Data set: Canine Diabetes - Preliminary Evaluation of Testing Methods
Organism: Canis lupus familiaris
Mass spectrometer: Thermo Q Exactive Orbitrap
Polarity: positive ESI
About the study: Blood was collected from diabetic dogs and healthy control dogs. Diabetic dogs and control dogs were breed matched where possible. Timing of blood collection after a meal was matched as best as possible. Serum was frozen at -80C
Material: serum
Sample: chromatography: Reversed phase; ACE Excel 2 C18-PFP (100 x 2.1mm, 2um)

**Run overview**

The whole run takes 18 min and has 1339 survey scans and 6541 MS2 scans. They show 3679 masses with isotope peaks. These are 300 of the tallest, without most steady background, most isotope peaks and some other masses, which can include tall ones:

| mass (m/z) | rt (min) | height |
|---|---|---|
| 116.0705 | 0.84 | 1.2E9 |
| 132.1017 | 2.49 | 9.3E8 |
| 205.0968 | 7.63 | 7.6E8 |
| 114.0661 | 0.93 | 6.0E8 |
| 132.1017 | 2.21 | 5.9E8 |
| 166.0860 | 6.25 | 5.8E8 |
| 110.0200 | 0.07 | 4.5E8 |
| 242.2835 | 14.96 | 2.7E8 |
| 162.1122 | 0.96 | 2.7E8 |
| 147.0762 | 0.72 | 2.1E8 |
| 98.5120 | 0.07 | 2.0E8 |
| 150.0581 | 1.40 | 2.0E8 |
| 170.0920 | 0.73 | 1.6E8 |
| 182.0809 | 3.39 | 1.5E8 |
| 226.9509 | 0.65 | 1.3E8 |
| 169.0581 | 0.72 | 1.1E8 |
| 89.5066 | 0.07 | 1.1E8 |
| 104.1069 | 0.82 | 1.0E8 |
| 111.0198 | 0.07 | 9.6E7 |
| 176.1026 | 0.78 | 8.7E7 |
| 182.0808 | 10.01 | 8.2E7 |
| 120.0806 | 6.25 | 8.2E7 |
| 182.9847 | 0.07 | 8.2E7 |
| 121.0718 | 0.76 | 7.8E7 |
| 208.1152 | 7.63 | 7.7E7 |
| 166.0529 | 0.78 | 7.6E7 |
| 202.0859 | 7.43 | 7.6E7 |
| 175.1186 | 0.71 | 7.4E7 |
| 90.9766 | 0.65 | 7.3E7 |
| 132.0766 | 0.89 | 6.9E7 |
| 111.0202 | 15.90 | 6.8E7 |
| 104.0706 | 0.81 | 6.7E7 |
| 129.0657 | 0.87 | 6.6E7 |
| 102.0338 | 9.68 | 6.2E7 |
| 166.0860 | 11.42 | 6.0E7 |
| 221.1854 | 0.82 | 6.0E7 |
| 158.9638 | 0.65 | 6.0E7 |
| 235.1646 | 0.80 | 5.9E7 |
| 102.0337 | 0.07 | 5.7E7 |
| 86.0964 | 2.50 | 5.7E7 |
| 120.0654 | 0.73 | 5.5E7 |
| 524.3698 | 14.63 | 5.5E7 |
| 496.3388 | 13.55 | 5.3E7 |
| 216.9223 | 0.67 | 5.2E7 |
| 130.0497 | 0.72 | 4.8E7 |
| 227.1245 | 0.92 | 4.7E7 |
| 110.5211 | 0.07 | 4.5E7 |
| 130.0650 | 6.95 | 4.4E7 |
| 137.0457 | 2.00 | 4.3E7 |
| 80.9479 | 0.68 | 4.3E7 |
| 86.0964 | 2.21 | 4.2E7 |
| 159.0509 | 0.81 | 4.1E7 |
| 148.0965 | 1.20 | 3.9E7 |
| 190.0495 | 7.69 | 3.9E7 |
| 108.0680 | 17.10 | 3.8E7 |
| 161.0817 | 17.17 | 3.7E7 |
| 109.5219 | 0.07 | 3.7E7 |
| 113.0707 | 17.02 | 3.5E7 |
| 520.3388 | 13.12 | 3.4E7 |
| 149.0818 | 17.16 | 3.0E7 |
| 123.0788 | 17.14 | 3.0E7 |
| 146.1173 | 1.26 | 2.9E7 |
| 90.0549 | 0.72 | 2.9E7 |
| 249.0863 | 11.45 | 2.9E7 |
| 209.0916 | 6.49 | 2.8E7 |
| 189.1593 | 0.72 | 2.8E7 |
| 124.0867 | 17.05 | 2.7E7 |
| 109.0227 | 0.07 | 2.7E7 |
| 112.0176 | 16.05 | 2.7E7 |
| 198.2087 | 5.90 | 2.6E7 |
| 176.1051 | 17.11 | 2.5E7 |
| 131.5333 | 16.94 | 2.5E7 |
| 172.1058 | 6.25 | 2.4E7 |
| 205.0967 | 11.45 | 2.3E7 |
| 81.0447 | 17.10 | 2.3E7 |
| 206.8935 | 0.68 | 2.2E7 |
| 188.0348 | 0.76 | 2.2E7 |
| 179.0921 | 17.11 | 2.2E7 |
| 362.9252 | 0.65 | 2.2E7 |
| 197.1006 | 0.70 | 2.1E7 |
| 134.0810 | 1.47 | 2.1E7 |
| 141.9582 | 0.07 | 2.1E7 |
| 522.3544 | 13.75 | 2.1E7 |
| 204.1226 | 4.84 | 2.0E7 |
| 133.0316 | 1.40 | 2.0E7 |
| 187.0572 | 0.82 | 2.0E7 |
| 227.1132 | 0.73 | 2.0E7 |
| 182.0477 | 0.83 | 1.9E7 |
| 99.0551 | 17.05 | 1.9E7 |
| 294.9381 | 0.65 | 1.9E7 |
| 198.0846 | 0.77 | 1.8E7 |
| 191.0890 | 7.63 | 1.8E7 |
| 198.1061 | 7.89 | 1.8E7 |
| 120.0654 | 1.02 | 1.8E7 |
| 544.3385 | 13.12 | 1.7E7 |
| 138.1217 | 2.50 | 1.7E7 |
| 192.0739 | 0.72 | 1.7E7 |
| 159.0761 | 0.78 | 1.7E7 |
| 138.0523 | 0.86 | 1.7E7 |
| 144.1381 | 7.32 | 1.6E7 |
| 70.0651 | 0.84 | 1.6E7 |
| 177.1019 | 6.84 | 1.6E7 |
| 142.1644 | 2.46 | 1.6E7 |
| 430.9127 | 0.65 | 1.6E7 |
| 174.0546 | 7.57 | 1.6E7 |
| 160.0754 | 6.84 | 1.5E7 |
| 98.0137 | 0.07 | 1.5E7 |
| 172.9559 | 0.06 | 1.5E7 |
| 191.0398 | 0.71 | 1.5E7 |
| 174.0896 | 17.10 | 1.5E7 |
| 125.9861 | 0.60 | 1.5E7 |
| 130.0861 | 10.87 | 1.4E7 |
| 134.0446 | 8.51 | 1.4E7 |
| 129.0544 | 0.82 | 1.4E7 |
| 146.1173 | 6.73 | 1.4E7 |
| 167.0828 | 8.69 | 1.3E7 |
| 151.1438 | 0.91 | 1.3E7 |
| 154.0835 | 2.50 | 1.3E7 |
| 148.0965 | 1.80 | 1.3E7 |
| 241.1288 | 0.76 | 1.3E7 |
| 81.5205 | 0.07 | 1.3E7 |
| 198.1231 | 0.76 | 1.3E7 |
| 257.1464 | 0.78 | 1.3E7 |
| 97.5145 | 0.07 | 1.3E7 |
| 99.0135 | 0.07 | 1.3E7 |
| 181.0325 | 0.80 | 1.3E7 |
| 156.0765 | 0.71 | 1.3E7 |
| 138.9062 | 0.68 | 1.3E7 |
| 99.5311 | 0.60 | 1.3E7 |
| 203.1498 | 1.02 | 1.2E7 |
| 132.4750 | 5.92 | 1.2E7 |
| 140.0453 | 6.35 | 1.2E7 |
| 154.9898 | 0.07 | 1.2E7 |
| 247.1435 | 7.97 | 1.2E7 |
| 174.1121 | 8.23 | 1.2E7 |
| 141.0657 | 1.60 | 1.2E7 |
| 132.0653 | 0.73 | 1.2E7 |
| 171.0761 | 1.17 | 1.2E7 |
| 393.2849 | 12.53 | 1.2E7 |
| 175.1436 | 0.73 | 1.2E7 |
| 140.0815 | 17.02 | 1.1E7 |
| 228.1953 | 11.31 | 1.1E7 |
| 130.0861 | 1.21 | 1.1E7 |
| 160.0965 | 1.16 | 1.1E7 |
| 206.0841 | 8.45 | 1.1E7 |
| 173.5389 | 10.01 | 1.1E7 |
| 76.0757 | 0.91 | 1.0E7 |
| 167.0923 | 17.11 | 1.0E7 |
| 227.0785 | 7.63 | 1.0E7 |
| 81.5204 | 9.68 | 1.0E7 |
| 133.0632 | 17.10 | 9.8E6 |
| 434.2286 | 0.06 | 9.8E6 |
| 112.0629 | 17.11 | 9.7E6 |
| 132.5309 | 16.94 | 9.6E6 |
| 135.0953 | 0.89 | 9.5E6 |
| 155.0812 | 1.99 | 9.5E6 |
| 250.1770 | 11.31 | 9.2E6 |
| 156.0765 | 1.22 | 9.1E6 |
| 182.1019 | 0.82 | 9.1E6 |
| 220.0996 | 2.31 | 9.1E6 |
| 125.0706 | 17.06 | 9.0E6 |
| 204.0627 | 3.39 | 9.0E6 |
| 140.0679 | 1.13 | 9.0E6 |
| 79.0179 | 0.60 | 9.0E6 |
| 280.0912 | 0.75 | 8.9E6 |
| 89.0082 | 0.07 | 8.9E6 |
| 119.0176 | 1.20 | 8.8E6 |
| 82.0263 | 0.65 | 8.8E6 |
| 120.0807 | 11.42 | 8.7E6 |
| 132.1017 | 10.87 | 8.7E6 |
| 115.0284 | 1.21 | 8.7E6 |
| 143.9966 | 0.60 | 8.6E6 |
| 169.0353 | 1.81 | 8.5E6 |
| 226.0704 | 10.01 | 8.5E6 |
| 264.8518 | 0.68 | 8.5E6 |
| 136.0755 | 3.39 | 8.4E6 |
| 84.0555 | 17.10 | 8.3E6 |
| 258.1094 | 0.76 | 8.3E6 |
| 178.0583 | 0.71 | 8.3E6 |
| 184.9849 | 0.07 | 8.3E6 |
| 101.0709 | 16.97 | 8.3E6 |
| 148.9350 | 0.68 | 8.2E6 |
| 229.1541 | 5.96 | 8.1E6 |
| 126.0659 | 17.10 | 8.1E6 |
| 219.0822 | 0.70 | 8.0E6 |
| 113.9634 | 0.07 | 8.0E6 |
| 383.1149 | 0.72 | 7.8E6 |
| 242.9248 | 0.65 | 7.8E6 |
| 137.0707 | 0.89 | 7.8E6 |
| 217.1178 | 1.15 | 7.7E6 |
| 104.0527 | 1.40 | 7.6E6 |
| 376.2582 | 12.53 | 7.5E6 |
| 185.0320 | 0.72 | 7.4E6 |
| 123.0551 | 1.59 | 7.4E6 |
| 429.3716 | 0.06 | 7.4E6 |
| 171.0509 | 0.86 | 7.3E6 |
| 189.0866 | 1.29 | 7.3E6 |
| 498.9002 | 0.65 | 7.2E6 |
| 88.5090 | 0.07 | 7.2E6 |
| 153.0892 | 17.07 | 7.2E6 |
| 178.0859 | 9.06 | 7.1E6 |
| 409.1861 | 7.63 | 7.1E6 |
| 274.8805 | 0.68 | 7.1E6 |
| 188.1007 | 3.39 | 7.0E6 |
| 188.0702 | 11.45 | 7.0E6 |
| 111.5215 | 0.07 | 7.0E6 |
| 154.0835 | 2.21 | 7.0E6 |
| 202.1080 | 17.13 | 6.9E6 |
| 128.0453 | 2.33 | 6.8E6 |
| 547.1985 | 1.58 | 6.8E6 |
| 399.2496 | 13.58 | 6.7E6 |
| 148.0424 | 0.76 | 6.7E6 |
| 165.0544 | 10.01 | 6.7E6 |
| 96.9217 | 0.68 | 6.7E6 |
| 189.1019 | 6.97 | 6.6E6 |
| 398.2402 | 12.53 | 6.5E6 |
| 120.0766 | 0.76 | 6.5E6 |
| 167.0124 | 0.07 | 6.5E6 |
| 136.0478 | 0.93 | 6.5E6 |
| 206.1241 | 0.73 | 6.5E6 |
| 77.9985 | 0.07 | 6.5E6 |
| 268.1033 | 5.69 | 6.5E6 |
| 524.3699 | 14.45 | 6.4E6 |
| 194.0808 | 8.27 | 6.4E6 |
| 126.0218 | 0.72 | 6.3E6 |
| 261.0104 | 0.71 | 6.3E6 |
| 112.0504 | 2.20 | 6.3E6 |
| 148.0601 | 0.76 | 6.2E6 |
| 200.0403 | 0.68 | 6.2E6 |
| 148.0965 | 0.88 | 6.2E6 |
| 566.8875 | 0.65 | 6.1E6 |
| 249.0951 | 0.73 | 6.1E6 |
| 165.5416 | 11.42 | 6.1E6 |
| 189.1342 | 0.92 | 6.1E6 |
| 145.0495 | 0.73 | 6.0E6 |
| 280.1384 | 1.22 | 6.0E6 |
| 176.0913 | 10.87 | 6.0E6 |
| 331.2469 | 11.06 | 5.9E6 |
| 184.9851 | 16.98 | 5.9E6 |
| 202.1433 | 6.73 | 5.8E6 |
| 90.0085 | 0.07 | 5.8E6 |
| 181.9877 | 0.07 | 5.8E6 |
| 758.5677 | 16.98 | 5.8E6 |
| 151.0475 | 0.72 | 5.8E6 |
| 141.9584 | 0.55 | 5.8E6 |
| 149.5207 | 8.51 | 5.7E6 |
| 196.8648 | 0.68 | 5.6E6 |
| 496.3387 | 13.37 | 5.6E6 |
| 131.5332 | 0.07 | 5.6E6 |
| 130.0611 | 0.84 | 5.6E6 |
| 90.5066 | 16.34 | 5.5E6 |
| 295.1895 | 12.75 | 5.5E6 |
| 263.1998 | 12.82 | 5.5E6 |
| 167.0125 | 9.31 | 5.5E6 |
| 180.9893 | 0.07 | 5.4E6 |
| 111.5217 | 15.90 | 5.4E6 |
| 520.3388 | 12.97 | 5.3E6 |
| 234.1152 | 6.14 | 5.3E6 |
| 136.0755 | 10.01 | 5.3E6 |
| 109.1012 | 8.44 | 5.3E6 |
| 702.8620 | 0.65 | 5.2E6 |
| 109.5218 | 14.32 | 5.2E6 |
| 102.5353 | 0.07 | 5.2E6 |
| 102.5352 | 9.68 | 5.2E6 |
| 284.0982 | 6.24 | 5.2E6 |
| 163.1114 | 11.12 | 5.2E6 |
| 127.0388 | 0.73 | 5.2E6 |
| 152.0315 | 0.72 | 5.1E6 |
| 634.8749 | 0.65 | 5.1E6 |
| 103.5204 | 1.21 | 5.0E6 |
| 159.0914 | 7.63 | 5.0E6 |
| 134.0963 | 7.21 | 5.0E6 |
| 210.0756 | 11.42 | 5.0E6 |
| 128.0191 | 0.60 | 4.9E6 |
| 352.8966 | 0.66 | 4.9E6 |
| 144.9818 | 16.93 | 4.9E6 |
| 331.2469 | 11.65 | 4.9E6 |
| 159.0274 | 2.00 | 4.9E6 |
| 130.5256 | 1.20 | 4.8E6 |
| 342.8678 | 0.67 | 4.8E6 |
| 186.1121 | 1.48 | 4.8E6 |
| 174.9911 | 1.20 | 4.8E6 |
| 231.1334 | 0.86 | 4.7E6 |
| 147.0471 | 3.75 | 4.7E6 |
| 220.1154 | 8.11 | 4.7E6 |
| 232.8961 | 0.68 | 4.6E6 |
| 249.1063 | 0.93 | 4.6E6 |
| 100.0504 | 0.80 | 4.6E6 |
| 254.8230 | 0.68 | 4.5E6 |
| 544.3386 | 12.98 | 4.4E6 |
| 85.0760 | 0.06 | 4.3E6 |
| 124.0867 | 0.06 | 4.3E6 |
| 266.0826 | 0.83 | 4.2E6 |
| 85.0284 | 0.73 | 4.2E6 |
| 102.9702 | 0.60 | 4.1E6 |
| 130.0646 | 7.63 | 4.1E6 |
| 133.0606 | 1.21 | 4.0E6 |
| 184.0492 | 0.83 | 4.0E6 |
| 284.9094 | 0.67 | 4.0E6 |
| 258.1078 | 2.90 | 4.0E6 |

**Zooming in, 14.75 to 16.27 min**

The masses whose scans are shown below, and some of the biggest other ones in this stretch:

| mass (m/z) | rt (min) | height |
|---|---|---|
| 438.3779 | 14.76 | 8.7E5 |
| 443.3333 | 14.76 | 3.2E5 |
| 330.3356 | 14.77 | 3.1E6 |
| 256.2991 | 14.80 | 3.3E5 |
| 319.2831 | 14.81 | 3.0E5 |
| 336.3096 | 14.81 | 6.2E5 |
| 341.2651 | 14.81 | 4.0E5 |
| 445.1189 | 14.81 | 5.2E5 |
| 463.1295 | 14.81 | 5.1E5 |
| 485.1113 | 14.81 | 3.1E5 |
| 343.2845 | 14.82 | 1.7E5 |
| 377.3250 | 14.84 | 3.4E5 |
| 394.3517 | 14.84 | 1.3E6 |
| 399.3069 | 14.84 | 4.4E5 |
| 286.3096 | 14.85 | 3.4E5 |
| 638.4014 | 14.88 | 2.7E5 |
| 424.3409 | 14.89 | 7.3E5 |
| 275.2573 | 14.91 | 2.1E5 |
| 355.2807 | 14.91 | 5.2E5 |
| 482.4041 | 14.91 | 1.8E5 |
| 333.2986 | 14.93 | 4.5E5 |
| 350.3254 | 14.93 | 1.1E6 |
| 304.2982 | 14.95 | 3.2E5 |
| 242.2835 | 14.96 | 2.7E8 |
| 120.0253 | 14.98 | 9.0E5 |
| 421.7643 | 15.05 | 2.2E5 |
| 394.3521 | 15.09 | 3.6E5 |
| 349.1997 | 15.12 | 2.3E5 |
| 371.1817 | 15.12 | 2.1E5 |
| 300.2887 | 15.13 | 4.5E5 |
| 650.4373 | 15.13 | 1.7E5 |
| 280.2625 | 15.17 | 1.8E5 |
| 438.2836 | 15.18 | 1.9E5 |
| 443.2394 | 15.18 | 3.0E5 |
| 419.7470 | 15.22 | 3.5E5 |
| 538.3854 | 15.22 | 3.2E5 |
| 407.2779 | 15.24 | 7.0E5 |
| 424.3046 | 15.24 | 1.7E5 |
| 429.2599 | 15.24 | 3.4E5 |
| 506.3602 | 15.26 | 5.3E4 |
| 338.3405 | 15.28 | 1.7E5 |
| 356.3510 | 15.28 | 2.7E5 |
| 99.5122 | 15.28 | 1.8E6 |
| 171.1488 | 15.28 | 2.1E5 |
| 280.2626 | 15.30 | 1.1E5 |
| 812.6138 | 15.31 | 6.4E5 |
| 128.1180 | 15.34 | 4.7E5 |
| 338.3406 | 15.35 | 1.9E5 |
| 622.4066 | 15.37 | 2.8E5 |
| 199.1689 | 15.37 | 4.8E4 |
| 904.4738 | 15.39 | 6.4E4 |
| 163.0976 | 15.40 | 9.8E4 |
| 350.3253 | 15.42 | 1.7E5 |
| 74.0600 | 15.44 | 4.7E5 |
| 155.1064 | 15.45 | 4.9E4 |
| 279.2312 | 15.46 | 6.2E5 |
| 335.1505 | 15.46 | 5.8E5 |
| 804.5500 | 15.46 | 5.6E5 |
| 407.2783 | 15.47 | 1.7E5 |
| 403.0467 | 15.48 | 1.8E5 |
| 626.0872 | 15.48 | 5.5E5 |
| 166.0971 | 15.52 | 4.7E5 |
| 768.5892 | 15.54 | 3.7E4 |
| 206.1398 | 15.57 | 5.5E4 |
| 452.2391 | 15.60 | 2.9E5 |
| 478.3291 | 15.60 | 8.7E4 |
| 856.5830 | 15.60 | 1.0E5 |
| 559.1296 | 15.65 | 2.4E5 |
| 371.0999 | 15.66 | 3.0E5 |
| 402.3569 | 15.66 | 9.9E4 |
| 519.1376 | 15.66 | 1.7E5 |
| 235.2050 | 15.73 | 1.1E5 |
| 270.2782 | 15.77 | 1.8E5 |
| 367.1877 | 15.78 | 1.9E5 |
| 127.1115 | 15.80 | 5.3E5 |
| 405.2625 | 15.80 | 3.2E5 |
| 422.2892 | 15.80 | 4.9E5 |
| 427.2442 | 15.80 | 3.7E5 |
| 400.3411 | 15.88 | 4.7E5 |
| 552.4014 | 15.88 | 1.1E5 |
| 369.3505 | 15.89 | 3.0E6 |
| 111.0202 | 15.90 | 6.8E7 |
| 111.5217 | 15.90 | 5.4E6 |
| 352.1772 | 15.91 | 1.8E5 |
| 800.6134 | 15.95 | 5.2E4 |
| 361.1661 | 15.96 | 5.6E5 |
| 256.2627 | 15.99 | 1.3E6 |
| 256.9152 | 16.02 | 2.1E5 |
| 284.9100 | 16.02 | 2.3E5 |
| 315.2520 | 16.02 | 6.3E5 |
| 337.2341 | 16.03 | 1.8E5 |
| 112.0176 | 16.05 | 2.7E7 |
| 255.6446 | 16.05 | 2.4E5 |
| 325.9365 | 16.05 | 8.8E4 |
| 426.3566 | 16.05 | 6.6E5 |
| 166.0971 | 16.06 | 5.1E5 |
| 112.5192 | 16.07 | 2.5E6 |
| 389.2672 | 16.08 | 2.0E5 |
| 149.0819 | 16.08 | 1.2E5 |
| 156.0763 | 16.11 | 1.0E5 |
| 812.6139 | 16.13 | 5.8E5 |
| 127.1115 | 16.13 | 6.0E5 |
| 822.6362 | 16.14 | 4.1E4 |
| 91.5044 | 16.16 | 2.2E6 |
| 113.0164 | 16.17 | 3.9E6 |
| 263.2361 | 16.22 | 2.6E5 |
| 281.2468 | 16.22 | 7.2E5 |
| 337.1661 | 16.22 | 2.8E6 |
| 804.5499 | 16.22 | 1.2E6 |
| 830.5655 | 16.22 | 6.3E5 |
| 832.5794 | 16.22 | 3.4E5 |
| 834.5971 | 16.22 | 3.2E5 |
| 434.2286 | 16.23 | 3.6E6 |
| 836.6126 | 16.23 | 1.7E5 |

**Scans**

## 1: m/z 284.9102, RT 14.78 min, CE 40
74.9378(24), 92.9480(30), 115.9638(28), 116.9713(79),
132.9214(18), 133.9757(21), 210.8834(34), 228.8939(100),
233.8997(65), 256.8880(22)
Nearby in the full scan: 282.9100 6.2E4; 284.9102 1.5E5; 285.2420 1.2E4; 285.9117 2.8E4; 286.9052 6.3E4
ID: Reads as inorganic or metal-containing ion. (p = 0.80)

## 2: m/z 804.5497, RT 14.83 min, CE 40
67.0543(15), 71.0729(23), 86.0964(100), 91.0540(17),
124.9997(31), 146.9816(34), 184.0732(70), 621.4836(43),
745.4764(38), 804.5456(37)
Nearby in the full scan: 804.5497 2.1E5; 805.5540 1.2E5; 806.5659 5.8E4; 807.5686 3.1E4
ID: A weak lead: PC 36:4, C44H80NO8P, [M+Na]+. A better scan would help confirm this. (p = 0.56).
Assigned peaks:
- 67.0543 = C5H7+
- 86.0964 = C5H12N+
- 91.0540 = C7H7+
- 146.9816 = C2H5NaO4P+
- 745.4764 = C41H71NaO8P+ (loss of C3H9N)
- 804.5456 = precursor

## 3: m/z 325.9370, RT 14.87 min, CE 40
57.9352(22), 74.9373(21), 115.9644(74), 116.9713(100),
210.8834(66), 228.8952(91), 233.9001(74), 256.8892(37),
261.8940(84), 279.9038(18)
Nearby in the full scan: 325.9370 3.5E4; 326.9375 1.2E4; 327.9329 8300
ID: Reads as inorganic or metal-containing ion. (p = 0.80)

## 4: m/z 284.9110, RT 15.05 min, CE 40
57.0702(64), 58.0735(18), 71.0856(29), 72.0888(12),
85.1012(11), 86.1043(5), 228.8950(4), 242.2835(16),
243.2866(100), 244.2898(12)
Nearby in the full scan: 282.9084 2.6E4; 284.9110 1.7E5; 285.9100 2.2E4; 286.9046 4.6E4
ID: Reads as inorganic or metal-containing ion. A better scan would help confirm this. (p = 0.77)

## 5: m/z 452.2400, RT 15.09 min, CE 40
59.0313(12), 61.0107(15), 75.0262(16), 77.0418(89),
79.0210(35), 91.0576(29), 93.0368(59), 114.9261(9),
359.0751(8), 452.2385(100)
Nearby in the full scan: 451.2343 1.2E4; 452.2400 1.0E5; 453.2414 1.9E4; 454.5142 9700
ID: Ranked ion formulas (unconfirmed): C28H35FNOS+ 0.20.

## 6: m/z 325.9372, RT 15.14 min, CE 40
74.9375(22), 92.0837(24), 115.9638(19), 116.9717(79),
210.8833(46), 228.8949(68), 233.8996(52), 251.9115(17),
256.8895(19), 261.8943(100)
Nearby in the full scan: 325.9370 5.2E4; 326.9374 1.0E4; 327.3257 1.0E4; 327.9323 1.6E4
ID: Reads as inorganic or metal-containing ion. (p = 0.80)

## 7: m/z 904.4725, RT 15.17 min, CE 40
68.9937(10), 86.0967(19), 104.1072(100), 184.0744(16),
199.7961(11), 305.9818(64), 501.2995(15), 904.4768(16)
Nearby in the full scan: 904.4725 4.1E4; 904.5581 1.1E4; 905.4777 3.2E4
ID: Unassigned.

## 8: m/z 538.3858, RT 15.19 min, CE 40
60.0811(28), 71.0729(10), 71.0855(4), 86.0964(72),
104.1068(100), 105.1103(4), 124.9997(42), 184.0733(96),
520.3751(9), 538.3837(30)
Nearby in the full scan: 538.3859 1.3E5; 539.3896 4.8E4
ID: Fragments are those of a lysophosphatidylcholine. Mass fits LPC 19:0, C27H56NO7P, as [M+H]+.
Assigned peaks:
- 60.0811 = C3H10N+
- 71.0855 = C5H11+
- 86.0964 = C5H12N+
- 104.1068 = C5H14NO+
- 124.9997 = C2H6O4P+
- 184.0733 = C5H15NO4P+
- 520.3751 = C27H55NO6P+ (loss of H2O)
- 538.3837 = precursor

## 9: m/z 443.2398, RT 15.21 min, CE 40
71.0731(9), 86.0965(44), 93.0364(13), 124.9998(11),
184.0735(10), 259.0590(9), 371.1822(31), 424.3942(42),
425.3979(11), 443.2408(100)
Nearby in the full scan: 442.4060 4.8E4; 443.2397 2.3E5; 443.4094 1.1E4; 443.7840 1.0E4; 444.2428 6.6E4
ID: Unknown.

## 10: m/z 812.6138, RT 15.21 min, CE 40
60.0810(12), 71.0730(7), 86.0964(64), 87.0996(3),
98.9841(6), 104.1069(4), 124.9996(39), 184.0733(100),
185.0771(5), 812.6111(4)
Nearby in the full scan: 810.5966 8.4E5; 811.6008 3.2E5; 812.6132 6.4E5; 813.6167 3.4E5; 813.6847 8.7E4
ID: phosphatidylcholine; PC 38:3; C46H86NO8P; [M+H]+.
Assigned peaks:
- 60.0810 = C3H10N+
- 86.0964 = C5H12N+
- 98.9841 = H4O4P+
- 124.9996 = C2H6O4P+
- 184.0733 = C5H15NO4P+
- 812.6111 = precursor

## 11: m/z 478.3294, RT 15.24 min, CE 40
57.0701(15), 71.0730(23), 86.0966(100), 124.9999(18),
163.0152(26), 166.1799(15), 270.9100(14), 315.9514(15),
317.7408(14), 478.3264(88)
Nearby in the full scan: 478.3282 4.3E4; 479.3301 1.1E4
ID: Best ion formula, uncertain: C24H49NO6P+. (p = 0.77).
Assigned peaks:
- 57.0701 = C4H9+
- 86.0966 = C5H12N+
- 124.9999 = C2H6O4P+
- 163.0152 = C5H8O4P+
- 478.3264 = precursor

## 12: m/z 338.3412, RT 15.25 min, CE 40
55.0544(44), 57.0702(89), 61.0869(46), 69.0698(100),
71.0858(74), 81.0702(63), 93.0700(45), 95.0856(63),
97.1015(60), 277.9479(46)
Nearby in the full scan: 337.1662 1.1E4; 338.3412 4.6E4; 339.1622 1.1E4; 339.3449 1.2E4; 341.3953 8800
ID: The ion is C22H44NO+. (p = 1.00).
Assigned peaks:
- 55.0544 = C4H7+
- 57.0702 = C4H9+
- 69.0698 = C5H9+
- 71.0858 = C5H11+
- 81.0702 = C6H9+
- 93.0700 = C7H9+
- 95.0856 = C7H11+
- 97.1015 = C7H13+

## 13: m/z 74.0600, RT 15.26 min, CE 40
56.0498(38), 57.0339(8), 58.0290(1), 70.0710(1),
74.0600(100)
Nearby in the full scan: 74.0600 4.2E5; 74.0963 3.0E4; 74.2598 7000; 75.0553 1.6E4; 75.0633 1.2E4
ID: Ion C3H8NO+, likely [M+H]+ of C3H7NO; structure open. (p = 0.95).
Candidates for C3H7NO [M+H]+, with the chance of each:
- 0.27 Aminoacetone, CC(=O)CN
- 0.06 Acetone oxime, CC(C)=NO
- 0.03 N-Methylacetamide, CNC(C)=O
- 0.03 3-Aminopropanal, NCCC=O
- 0.61 none of these
Assigned peaks:
- 56.0498 = C3H6N+ (loss of H2O)
- 57.0339 = C3H5O+ (loss of NH3)
- 74.0600 = precursor

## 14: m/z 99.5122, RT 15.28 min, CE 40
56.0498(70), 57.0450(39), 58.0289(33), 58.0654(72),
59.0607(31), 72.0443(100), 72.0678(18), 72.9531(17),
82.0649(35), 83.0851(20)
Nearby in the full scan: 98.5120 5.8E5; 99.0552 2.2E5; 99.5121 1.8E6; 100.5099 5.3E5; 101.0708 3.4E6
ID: Unassigned.

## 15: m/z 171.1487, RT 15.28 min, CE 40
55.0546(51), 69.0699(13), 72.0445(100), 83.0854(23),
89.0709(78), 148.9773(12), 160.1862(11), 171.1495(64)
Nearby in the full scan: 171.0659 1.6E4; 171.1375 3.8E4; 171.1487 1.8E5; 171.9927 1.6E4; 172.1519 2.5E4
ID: Ion C9H19N2O+, likely [M+H]+ of C9H18N2O; structure open. (p = 0.89).
Candidates for C9H18N2O [M+H]+, with the chance of each:
- 0.28 3-Cyclohexyl-1,1-dimethylurea, CN(C)C(=O)NC1CCCCC1
- 0.72 none of these
Assigned peaks:
- 55.0546 = C4H7+
- 69.0699 = C5H9+
- 72.0445 = C3H6NO+ (loss of C6H13N)
- 83.0854 = C6H11+ (loss of C3H8N2O)
- 89.0709 = C3H9N2O+ (loss of C6H10)
- 171.1495 = precursor

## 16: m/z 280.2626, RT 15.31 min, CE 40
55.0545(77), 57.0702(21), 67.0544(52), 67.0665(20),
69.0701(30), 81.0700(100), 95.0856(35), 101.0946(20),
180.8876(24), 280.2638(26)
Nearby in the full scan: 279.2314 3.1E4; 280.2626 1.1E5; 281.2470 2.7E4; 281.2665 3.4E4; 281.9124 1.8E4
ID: The ion is C18H34NO+. May be an in-source fragment. (p = 1.00).
Assigned peaks:
- 55.0545 = C4H7+
- 57.0702 = C4H9+
- 67.0544 = C5H7+
- 69.0701 = C5H9+
- 81.0700 = C6H9+
- 95.0856 = C7H11+
- 280.2638 = precursor

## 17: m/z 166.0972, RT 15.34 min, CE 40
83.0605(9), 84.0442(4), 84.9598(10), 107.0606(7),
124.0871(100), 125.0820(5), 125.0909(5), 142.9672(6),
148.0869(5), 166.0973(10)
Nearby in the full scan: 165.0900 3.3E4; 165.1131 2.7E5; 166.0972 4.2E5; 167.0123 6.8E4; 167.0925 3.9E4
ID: Ion C8H12N3O+, likely [M+H]+ of C8H11N3O; structure open. (p = 0.83).
Assigned peaks:
- 83.0605 = C4H7N2+ (loss of C4H5NO)
- 84.0442 = C4H6NO+ (loss of C4H6N2)
- 107.0606 = C6H7N2+ (loss of C2H5NO)
- 124.0871 = C6H10N3+ (loss of C2H2O)
- 148.0869 = C8H10N3+ (loss of H2O)
- 166.0973 = precursor

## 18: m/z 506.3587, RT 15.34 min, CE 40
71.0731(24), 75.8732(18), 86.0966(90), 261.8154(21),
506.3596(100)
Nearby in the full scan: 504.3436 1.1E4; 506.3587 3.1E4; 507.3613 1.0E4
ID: Best ion formula, uncertain: C26H53NO6P+. (p = 0.51).
Assigned peaks:
- 86.0966 = C5H12N+
- 506.3596 = precursor

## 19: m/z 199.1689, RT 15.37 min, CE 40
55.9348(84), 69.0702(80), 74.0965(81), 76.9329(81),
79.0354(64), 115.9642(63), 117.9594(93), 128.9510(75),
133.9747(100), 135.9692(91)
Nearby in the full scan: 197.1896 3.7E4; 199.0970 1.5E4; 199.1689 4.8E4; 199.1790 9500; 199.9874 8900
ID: Ion C12H23O2+, likely [M+H]+ of C12H22O2; structure open. Some main peaks are unassigned, so the spectrum may be mixed.

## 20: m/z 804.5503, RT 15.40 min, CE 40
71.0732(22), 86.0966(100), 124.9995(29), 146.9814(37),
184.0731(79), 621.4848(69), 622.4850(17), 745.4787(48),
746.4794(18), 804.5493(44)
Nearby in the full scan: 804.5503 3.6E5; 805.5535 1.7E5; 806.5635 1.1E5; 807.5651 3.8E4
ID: A weak lead: PC 36:4, C44H80NO8P, [M+Na]+. A better scan would help confirm this. (p = 0.55).
Assigned peaks:
- 86.0966 = C5H12N+
- 146.9814 = C2H5NaO4P+
- 745.4787 = C41H71NaO8P+ (loss of C3H9N)
- 804.5493 = precursor

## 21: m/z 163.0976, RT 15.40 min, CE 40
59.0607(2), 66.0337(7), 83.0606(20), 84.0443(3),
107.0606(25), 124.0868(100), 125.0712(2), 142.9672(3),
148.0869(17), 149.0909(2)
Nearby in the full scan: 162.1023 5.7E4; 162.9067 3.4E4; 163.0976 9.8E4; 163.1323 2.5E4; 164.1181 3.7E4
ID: The ion is C8H11N4+. (p = 0.96).
Assigned peaks:
- 66.0337 = C4H4N+ (loss of C4H7N3)
- 83.0606 = C4H7N2+ (loss of C4H4N2)
- 107.0606 = C6H7N2+ (loss of C2H4N2)
- 124.0868 = C6H10N3+ (loss of C2HN)

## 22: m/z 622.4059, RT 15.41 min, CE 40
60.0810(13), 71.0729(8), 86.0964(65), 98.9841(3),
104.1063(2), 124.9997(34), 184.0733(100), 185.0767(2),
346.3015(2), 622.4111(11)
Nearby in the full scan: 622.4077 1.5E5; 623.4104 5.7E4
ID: Probably PC 23:1;O, C31H60NO9P, as [M+H]+. (p = 0.79).
Assigned peaks:
- 60.0810 = C3H10N+
- 86.0964 = C5H12N+
- 124.9997 = C2H6O4P+
- 184.0733 = C5H15NO4P+
- 622.4111 = precursor

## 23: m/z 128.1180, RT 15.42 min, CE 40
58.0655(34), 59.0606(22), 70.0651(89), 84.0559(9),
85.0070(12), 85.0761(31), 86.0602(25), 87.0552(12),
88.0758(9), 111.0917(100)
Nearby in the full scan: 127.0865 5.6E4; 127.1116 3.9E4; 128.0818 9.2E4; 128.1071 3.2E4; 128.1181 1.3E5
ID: Ion C6H14N3+, likely [M+H]+ of C6H13N3; structure open. (p = 0.87).
Candidates for C6H13N3 [M+H]+, with the chance of each:
- 0.23 2-(2-methyl-4,5-dihydroimidazol-1-yl)ethanamine, CC1=NCCN1CCN
- 0.06 (2-methyl-1,4,5,6-tetrahydropyrimidin-6-yl)methanamine, CC1=NCCC(CN)N1
- 0.04 2,6-dimethyl-1,4,5,6-tetrahydropyrimidin-4-amine, CC1=NC(N)CC(C)N1
- 0.67 none of these
Assigned peaks:
- 58.0655 = C3H8N+ (loss of C3H6N2)
- 59.0606 = C2H7N2+ (loss of C4H7N)
- 70.0651 = C4H8N+ (loss of C2H6N2)
- 84.0559 = C3H6N3+ (loss of C3H8)
- 85.0761 = C4H9N2+ (loss of C2H5N)
- 111.0917 = C6H11N2+ (loss of NH3)

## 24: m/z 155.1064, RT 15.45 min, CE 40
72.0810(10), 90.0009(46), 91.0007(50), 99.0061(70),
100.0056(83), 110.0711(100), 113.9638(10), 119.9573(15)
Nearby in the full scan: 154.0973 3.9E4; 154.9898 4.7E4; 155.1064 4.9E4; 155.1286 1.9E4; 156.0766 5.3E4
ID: Best ion formula, uncertain: C9H15O2+. Some main peaks are unassigned, so the spectrum may be mixed. The spectrum may be mixed.

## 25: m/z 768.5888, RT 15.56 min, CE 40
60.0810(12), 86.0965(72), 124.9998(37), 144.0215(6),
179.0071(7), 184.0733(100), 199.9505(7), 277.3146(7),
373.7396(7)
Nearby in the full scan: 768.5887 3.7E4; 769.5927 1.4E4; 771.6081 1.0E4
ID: The ion is C44H83NO7P+. (p = 0.96). Class: Glycerophospholipids.
Assigned peaks:
- 60.0810 = C3H10N+
- 86.0965 = C5H12N+
- 124.9998 = C2H6O4P+
- 184.0733 = C5H15NO4P+

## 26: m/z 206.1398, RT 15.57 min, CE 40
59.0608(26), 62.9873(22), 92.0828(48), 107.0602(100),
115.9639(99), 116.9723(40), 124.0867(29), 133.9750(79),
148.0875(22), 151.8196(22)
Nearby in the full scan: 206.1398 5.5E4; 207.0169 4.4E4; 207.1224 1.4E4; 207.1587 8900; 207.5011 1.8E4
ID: Best ion formula, uncertain: C10H16N5+. This spectrum alone may not be enough to confirm it. Some main peaks are unassigned, so the spectrum may be mixed.

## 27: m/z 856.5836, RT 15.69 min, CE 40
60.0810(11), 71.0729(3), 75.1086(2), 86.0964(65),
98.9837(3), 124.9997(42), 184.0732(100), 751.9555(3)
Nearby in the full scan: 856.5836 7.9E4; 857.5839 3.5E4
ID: [M+H]+ of PC 42:9, C50H82NO8P. (p = 0.99).
Assigned peaks:
- 60.0810 = C3H10N+
- 86.0964 = C5H12N+
- 124.9997 = C2H6O4P+
- 184.0732 = C5H15NO4P+

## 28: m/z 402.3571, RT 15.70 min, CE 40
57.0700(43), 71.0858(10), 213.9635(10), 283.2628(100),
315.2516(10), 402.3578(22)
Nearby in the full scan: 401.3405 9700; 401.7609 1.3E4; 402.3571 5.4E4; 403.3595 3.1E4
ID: Unassigned.

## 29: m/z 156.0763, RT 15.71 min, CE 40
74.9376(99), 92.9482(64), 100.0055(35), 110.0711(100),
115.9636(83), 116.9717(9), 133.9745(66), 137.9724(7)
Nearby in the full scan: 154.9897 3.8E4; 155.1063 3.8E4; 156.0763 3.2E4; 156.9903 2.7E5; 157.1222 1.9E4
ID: Tentatively histidine, NC(Cc1c[nH]cn1)C(=O)O or a related isomer (C6H9N3O2, [M+H]+). Some main peaks are unassigned, so the spectrum may be mixed.

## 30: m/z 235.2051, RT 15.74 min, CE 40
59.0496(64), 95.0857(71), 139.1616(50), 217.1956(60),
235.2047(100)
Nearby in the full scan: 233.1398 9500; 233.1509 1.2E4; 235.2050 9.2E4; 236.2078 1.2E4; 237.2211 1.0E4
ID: The ion is C16H27O+. (p = 0.93).
Candidates, with the chance of each:
- 0.24 C=C1C2CC(CC2C2CCCC(O)C2)C1(C)C as [M+H]+
- 0.10 1,1-bis(2-bicyclo[2.2.1]heptanyl)ethanol, CC(O)(C1CC2CCC1C2)C1CC2CCC1C2 as [M+H]+
- 0.06 CC1CC(O)C2C3(C)CCC(CC12C)C(C)(C)O3 as [M+H-H2O]+
- 0.60 none of these
Assigned peaks:
- 59.0496 = C3H7O+
- 95.0857 = C7H11+
- 217.1956 = C16H25+ (loss of H2O)
- 235.2047 = precursor

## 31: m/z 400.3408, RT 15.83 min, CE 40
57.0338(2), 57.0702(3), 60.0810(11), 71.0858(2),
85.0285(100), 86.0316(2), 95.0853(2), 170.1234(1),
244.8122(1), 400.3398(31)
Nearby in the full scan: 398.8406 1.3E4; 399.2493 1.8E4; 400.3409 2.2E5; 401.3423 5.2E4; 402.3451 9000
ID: The ion is C23H46NO4+. (p = 1.00). Class: Fatty Acyls.
Assigned peaks:
- 60.0810 = C3H10N+
- 85.0285 = C4H5O2+
- 400.3398 = precursor

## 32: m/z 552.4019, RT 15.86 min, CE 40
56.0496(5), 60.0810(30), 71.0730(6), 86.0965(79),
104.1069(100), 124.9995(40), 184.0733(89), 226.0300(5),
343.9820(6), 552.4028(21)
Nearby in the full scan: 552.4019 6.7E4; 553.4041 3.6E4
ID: Fragments are those of a lysophosphatidylcholine. Mass fits LPC 20:0, C28H58NO7P, as [M+H]+.
Assigned peaks:
- 56.0496 = C3H6N+
- 60.0810 = C3H10N+
- 86.0965 = C5H12N+
- 104.1069 = C5H14NO+
- 124.9995 = C2H6O4P+
- 184.0733 = C5H15NO4P+
- 552.4028 = precursor

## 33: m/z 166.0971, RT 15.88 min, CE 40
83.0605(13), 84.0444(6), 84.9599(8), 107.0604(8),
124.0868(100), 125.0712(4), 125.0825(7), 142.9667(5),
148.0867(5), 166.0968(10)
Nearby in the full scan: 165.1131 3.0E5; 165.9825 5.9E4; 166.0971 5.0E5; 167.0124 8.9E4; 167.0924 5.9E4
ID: Ion C8H12N3O+, likely [M+H]+ of C8H11N3O; structure open. (p = 0.83).
Assigned peaks:
- 83.0605 = C4H7N2+ (loss of C4H5NO)
- 84.0444 = C4H6NO+ (loss of C4H6N2)
- 107.0604 = C6H7N2+ (loss of C2H5NO)
- 124.0868 = C6H10N3+ (loss of C2H2O)
- 148.0867 = C8H10N3+ (loss of H2O)
- 166.0968 = precursor

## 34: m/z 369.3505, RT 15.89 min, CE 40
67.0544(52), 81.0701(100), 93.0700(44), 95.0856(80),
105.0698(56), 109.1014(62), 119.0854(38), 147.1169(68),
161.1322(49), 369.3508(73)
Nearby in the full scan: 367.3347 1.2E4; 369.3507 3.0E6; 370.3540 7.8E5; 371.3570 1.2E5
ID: The ion is C27H45+. (p = 1.00). Class: Steroids and steroid derivatives.
Assigned peaks:
- 67.0544 = C5H7+
- 81.0701 = C6H9+
- 93.0700 = C7H9+
- 95.0856 = C7H11+
- 105.0698 = C8H9+
- 109.1014 = C8H13+
- 119.0854 = C9H11+
- 147.1169 = C11H15+
- 161.1322 = C12H17+
- 369.3508 = precursor

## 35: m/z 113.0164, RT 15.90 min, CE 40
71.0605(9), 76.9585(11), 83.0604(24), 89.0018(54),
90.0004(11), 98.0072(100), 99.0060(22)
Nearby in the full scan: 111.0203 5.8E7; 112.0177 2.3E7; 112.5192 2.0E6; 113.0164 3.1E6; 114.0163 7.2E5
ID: No annotation.

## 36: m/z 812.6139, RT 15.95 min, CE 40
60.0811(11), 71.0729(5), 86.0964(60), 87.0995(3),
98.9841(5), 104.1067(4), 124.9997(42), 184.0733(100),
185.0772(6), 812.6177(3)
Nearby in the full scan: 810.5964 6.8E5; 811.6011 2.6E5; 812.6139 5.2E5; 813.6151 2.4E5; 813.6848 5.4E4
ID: phosphatidylcholine; PC 38:3; C46H86NO8P; [M+H]+.
Assigned peaks:
- 60.0811 = C3H10N+
- 86.0964 = C5H12N+
- 98.9841 = H4O4P+
- 104.1067 = C5H14NO+
- 124.9997 = C2H6O4P+
- 184.0733 = C5H15NO4P+
- 812.6177 = precursor

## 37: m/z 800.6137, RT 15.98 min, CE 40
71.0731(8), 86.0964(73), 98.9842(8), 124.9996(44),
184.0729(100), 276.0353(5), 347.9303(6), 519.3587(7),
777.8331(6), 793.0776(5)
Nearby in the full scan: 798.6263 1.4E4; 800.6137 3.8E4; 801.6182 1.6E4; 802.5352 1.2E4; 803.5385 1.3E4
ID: The ion is C45H87NO8P+. (p = 1.00). Class: Glycerophospholipids.
Assigned peaks:
- 86.0964 = C5H12N+
- 98.9842 = H4O4P+
- 124.9996 = C2H6O4P+
- 184.0729 = C5H15NO4P+

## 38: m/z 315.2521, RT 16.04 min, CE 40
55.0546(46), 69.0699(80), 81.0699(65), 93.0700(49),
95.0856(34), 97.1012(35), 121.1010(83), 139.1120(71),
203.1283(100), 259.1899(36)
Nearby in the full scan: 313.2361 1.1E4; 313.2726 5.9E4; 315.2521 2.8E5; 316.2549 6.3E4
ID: Level 2: Dibutyl sebacate | C18H34O4 | [M+H]+ | CCCCOC(=O)CCCCCCCCC(=O)OCCCC. (Fatty Acyls).
Assigned peaks:
- 55.0546 = C4H7+
- 69.0699 = C5H9+
- 81.0699 = C6H9+
- 93.0700 = C7H9+
- 95.0856 = C7H11+
- 97.1012 = C7H13+
- 121.1010 = C9H13+
- 139.1120 = C9H15O+
- 203.1283 = C10H19O4+
- 259.1899 = C14H27O4+ from *OC(=O)CCCCCCCCC(=O)OCCCC

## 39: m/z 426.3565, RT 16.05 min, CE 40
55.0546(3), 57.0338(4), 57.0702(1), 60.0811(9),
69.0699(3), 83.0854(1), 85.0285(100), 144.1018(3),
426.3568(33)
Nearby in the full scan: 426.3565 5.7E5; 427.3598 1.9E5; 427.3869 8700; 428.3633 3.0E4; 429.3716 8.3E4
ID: The ion is C25H48NO4+. (p = 1.00). Class: Fatty Acyls.
Assigned peaks:
- 57.0338 = C3H5O+
- 60.0811 = C3H10N+
- 85.0285 = C4H5O2+
- 426.3568 = precursor

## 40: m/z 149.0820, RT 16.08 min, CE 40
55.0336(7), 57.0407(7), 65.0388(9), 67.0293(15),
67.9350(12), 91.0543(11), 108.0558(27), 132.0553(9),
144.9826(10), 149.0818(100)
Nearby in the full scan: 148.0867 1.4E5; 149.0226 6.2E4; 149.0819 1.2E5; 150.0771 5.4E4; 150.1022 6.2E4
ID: The ion is C7H9N4+. (p = 0.98).
Assigned peaks:
- 65.0388 = C5H5+ (loss of C2H4N4)
- 67.0293 = C3H3N2+ (loss of C4H6N2)
- 108.0558 = C5H6N3+ (loss of C2H3N)
- 132.0553 = C7H6N3+ (loss of NH3)
- 149.0818 = precursor

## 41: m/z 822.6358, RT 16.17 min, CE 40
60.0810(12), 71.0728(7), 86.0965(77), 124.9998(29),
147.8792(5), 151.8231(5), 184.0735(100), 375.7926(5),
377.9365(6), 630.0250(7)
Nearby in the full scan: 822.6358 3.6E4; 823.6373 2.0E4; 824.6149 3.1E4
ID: Lipid: PC O-40:5 (C48H88NO7P, [M+H]+).
Assigned peaks:
- 60.0810 = C3H10N+
- 86.0965 = C5H12N+
- 124.9998 = C2H6O4P+
- 184.0735 = C5H15NO4P+

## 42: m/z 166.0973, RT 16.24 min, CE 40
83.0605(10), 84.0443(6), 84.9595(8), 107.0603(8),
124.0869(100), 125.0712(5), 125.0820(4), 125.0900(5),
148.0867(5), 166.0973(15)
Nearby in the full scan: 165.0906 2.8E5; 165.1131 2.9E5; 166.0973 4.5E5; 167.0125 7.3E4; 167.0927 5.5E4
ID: Ion C8H12N3O+, likely [M+H]+ of C8H11N3O; structure open. (p = 0.83).
Assigned peaks:
- 83.0605 = C4H7N2+ (loss of C4H5NO)
- 84.0443 = C4H6NO+ (loss of C4H6N2)
- 107.0603 = C6H7N2+ (loss of C2H5NO)
- 124.0869 = C6H10N3+ (loss of C2H2O)
- 125.0712 = C6H9N2O+ (loss of C2H3N)
- 148.0867 = C8H10N3+ (loss of H2O)
- 166.0973 = precursor

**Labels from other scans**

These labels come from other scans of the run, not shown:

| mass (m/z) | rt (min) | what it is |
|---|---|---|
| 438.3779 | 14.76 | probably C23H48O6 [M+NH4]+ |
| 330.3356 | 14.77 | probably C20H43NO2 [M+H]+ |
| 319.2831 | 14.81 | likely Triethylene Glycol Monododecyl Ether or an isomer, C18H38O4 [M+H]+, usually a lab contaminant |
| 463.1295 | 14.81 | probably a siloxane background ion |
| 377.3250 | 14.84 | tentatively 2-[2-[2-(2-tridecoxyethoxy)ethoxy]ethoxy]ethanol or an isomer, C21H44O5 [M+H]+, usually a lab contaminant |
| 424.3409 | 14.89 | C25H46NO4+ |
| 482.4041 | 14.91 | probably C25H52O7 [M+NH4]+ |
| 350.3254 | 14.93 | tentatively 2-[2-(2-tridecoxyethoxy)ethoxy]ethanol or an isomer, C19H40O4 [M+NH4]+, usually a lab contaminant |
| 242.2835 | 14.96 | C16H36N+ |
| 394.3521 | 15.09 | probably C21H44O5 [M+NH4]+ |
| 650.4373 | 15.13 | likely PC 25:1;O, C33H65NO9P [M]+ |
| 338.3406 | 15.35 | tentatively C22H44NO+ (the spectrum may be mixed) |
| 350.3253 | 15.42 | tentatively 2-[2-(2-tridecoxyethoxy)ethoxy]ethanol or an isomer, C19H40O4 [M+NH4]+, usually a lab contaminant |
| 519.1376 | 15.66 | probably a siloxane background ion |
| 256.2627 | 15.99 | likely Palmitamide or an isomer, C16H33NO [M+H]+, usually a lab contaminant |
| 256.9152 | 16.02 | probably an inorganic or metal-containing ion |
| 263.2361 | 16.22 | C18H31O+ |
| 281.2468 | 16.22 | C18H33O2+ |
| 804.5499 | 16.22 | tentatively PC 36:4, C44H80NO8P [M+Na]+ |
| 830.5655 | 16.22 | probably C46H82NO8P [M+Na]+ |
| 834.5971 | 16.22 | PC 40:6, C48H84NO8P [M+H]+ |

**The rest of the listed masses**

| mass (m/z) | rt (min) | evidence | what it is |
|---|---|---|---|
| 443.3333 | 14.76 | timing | probably [M+Na]+ of the molecule that gives 438.3779 (C23H48O6) |
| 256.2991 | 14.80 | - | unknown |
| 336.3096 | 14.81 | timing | probably [M+NH4]+ of the molecule that gives 319.2831 (likely Triethylene Glycol Monododecyl Ether or an isomer), usually a lab contaminant |
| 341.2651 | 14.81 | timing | probably [M+Na]+ of the molecule that gives 319.2831 (likely Triethylene Glycol Monododecyl Ether or an isomer), usually a lab contaminant |
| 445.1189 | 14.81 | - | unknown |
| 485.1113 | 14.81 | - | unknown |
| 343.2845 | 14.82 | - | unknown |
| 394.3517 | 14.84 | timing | probably [M+NH4]+ of the molecule that gives 377.3250 (C21H44O5), usually a lab contaminant |
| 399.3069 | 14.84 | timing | probably [M+Na]+ of the molecule that gives 377.3250 (C21H44O5), usually a lab contaminant |
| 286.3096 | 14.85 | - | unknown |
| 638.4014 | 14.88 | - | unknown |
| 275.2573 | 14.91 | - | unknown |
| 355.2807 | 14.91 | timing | probably [M+Na]+ of the molecule that gives 350.3254 (tentatively 2-[2-(2-tridecoxyethoxy)ethoxy]ethanol or an isomer), usually a lab contaminant |
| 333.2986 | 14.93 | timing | probably [M+H]+ of the molecule that gives 350.3254 (tentatively 2-[2-(2-tridecoxyethoxy)ethoxy]ethanol or an isomer), usually a lab contaminant |
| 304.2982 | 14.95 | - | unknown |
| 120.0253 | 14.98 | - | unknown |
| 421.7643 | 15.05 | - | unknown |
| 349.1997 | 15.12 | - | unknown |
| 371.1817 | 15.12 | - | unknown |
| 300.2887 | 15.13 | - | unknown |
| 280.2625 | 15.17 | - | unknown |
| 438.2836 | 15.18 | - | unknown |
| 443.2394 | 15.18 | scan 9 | unknown |
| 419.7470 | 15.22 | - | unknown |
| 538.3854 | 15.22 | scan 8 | LPC 19:0, C27H56NO7P [M+H]+ |
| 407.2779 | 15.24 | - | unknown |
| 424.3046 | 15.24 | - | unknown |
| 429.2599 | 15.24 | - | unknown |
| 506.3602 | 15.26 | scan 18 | tentatively C26H53NO6P+ |
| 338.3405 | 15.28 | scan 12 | C22H44NO+ |
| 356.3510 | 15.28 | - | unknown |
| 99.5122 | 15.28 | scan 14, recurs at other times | unknown (perhaps background, or a peak's tail) |
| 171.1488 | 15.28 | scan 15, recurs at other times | probably C9H18N2O [M+H]+ (perhaps background, or a peak's tail) |
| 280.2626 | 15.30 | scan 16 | C18H34NO+ |
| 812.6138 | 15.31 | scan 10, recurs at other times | PC 38:3, C46H86NO8P [M+H]+ (perhaps background, or a peak's tail) |
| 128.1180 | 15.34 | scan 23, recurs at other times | probably C6H13N3 [M+H]+ (perhaps background, or a peak's tail) |
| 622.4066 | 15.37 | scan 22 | likely PC 23:1;O, C31H60NO9P [M+H]+ |
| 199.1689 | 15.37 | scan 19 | probably C12H22O2 [M+H]+ (the spectrum may be mixed) |
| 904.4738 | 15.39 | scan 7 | unknown |
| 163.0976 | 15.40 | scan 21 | C8H11N4+ |
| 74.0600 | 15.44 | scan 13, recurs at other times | probably C3H7NO [M+H]+ (perhaps background, or a peak's tail) |
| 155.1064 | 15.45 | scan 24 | tentatively C9H15O2+ (the spectrum may be mixed) |
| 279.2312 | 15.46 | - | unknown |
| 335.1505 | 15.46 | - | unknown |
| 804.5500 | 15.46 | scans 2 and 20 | tentatively PC 36:4, C44H80NO8P [M+Na]+ |
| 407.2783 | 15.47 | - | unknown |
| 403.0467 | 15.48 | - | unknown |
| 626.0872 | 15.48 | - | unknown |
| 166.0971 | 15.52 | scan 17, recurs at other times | probably C8H11N3O [M+H]+ (perhaps background, or a peak's tail) |
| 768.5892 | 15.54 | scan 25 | C44H83NO7P+ |
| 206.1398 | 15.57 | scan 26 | tentatively C10H16N5+ (the spectrum may be mixed) |
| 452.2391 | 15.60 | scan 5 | unknown |
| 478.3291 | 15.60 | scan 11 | tentatively C24H49NO6P+ |
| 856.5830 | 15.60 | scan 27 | PC 42:9, C50H82NO8P [M+H]+ |
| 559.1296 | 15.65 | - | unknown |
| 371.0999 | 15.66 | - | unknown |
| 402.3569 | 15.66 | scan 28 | unknown |
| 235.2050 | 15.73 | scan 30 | C16H27O+ |
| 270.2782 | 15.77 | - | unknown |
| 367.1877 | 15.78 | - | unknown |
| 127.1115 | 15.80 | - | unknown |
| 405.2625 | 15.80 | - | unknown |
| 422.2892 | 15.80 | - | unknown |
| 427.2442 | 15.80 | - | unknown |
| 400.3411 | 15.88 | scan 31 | C23H46NO4+ |
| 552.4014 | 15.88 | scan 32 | LPC 20:0, C28H58NO7P [M+H]+ |
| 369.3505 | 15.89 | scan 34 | C27H45+ |
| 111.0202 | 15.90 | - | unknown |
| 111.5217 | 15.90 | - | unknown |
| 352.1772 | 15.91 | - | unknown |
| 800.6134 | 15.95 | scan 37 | C45H87NO8P+ |
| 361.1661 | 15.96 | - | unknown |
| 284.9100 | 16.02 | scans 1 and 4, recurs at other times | probably an inorganic or metal-containing ion (perhaps background, or a peak's tail) |
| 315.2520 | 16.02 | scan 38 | putatively Dibutyl sebacate, C18H34O4 [M+H]+, usually a lab contaminant |
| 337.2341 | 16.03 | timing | probably [M+Na]+ of the molecule that gives 315.2520 (putatively Dibutyl sebacate), usually a lab contaminant |
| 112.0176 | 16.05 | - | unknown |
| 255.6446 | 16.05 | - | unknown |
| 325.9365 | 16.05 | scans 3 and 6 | probably an inorganic or metal-containing ion |
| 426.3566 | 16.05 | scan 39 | C25H48NO4+ |
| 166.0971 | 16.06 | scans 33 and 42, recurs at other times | probably C8H11N3O [M+H]+ (perhaps background, or a peak's tail) |
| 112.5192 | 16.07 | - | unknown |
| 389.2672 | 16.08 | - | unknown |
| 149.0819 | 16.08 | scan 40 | C7H9N4+ |
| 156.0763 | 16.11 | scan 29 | tentatively histidine or an isomer, C6H9N3O2 [M+H]+ (the spectrum may be mixed) |
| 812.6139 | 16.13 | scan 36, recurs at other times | PC 38:3, C46H86NO8P [M+H]+ (perhaps background, or a peak's tail) |
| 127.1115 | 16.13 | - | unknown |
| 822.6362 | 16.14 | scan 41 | PC O-40:5, C48H88NO7P [M+H]+ |
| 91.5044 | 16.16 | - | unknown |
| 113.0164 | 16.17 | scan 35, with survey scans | probably an isotope peak of 111.0202 |
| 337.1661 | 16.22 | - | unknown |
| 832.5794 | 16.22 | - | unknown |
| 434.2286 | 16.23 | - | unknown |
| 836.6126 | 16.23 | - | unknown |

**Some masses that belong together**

- At 14.76 min, 2 masses probably come from one molecule, C23H48O6: 438.3779 [M+NH4]+ and 443.3333 [M+Na]+.
- At 14.81 min, 3 masses probably come from one molecule, likely Triethylene Glycol Monododecyl Ether or an isomer (C18H38O4), usually a lab contaminant: 319.2831 [M+H]+, 341.2651 [M+Na]+ and 336.3096 [M+NH4]+.
- At 14.84 min, 3 masses probably come from one molecule, tentatively 2-[2-[2-(2-tridecoxyethoxy)ethoxy]ethoxy]ethanol or an isomer (C21H44O5), usually a lab contaminant: 377.3250 [M+H]+, 399.3069 [M+Na]+ and 394.3517 [M+NH4]+.
- At 14.93 min, 3 masses probably come from one molecule, tentatively 2-[2-(2-tridecoxyethoxy)ethoxy]ethanol or an isomer (C19H40O4), usually a lab contaminant: 350.3254 [M+NH4]+, 333.2986 [M+H]+ and 355.2807 [M+Na]+.
- At 16.02 min, 2 masses probably come from one molecule, putatively Dibutyl sebacate (C18H34O4), usually a lab contaminant: 315.2520 [M+H]+ and 337.2341 [M+Na]+.